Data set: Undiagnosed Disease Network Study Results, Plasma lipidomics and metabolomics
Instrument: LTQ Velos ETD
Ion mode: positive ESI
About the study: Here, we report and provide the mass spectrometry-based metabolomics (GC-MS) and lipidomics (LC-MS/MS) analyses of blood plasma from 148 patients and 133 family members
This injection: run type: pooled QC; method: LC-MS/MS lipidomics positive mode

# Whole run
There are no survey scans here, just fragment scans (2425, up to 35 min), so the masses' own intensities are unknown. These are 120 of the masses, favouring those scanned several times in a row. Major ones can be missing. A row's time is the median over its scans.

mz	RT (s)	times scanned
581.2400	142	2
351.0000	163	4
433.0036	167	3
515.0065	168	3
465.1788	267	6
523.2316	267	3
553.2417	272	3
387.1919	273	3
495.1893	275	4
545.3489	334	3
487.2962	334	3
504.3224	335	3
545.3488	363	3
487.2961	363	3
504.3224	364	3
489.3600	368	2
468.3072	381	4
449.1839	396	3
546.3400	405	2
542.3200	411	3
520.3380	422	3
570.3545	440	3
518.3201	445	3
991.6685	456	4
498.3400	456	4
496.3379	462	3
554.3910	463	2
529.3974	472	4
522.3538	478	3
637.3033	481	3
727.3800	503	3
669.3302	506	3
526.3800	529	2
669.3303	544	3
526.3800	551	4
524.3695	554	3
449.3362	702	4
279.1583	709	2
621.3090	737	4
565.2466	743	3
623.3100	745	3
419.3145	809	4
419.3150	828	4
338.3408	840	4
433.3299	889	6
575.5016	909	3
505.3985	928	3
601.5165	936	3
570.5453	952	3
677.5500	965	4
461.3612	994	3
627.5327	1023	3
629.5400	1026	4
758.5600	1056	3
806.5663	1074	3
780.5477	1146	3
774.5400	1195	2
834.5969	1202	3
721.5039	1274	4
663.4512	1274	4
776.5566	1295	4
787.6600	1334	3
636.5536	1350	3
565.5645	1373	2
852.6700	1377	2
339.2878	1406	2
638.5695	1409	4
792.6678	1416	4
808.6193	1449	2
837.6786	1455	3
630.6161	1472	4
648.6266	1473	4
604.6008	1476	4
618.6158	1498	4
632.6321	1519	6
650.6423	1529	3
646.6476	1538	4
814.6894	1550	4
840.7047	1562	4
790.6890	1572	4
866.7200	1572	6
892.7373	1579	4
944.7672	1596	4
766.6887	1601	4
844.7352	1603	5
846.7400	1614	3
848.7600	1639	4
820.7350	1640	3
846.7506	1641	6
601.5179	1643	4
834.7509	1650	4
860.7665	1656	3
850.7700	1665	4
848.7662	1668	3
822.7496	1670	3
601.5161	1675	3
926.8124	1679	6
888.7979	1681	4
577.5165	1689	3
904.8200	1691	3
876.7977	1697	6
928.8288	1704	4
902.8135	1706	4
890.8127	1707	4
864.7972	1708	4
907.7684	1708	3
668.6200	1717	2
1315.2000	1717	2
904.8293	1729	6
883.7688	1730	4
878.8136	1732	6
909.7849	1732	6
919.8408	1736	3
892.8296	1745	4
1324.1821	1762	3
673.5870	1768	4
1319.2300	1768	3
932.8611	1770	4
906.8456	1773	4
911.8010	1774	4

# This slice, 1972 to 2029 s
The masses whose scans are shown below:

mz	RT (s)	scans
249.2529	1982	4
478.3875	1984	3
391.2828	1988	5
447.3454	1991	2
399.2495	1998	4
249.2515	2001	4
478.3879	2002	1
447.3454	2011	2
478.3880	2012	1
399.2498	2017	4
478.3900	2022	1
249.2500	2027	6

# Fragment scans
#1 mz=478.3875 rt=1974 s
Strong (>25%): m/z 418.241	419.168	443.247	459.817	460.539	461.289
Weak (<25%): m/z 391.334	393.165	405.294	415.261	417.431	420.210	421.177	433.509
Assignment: Best ion formula, uncertain: C29H52NO4+.

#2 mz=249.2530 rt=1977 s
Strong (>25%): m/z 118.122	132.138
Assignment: By mass alone: 132.138 C7H18NO+, 118.122 C6H16NO+. No formula scored well. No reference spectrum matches.

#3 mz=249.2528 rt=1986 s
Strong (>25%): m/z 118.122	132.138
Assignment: By mass alone: 132.138 C7H18NO+, 118.122 C6H16NO+. No formula scored well. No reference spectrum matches.

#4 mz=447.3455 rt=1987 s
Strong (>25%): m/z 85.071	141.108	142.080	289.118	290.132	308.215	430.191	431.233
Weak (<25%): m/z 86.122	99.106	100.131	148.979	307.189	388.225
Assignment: Best ion formula, uncertain: C28H47O4+. Much of the strong signal is not assigned to this ion.

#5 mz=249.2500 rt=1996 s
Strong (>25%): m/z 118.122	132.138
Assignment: No formula scored well. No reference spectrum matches.

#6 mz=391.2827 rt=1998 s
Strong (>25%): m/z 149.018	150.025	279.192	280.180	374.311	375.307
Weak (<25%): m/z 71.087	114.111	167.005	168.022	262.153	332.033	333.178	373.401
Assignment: Best ion formula, uncertain: C24H39O4+. Much of the strong signal is not assigned to this ion.

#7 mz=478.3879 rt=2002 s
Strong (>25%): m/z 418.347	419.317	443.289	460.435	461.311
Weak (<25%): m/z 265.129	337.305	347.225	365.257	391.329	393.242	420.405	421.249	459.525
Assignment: Best ion formula, uncertain: C29H52NO4+. A better scan would help confirm this.

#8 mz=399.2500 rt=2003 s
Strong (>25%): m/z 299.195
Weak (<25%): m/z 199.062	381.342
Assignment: Ion formula C18H40O7P+; adduct and structure open. A better scan would help confirm this.

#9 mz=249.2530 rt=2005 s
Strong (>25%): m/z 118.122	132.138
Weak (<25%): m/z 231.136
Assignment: By mass alone: 132.138 C7H18NO+, 118.122 C6H16NO+. No formula scored well. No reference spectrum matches.

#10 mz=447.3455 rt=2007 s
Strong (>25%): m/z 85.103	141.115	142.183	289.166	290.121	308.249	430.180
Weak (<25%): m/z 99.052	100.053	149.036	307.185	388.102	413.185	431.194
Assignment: Best ion formula, uncertain: C28H47O4+. Much of the strong signal is not assigned to this ion.

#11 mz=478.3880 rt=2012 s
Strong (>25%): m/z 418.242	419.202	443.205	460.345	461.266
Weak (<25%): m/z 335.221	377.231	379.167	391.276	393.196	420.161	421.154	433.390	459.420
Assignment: Best ion formula, uncertain: C29H52NO4+. A better scan would help confirm this.

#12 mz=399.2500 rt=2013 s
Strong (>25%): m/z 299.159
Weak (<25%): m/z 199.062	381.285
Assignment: Ion formula C18H40O7P+; adduct and structure open. A better scan would help confirm this.

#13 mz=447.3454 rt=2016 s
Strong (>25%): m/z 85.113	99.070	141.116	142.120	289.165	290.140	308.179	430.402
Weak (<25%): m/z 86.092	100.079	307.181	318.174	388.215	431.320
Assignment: Best ion formula, uncertain: C28H47O4+. A better scan would help confirm this. Much of the strong signal is not assigned to this ion.

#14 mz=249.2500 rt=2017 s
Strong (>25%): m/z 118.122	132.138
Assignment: No formula scored well. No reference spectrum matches.

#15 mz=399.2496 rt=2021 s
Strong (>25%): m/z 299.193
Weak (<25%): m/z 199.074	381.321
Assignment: Ion formula C18H40O7P+; adduct and structure open. A better scan would help confirm this. Much of the strong signal is not assigned to this ion.

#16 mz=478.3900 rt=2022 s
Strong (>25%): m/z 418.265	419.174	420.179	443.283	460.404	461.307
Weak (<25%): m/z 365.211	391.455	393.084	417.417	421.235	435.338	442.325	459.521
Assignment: Best ion formula, uncertain: C29H52NO4+. A better scan would help confirm this.

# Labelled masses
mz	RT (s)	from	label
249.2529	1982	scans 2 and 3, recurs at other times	unassigned (perhaps background, or a peak's tail)
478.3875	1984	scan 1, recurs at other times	tentatively C29H52NO4+ (perhaps background, or a peak's tail)
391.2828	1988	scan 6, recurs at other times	tentatively C24H39O4+ (the spectrum may be mixed) (perhaps background, or a peak's tail)
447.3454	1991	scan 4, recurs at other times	tentatively C28H47O4+ (the spectrum may be mixed) (perhaps background, or a peak's tail)
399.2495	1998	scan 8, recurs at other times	probably C18H40O7P+ (perhaps background, or a peak's tail)
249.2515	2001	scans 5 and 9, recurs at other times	unassigned (perhaps background, or a peak's tail)
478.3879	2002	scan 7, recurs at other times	tentatively C29H52NO4+ (perhaps background, or a peak's tail)
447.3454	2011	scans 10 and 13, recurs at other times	tentatively C28H47O4+ (the spectrum may be mixed) (perhaps background, or a peak's tail)
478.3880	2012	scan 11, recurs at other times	tentatively C29H52NO4+ (perhaps background, or a peak's tail)
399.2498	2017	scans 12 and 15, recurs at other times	probably C18H40O7P+ (perhaps background, or a peak's tail)
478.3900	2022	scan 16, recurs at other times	tentatively C29H52NO4+ (perhaps background, or a peak's tail)
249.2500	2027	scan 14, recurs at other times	unassigned (perhaps background, or a peak's tail)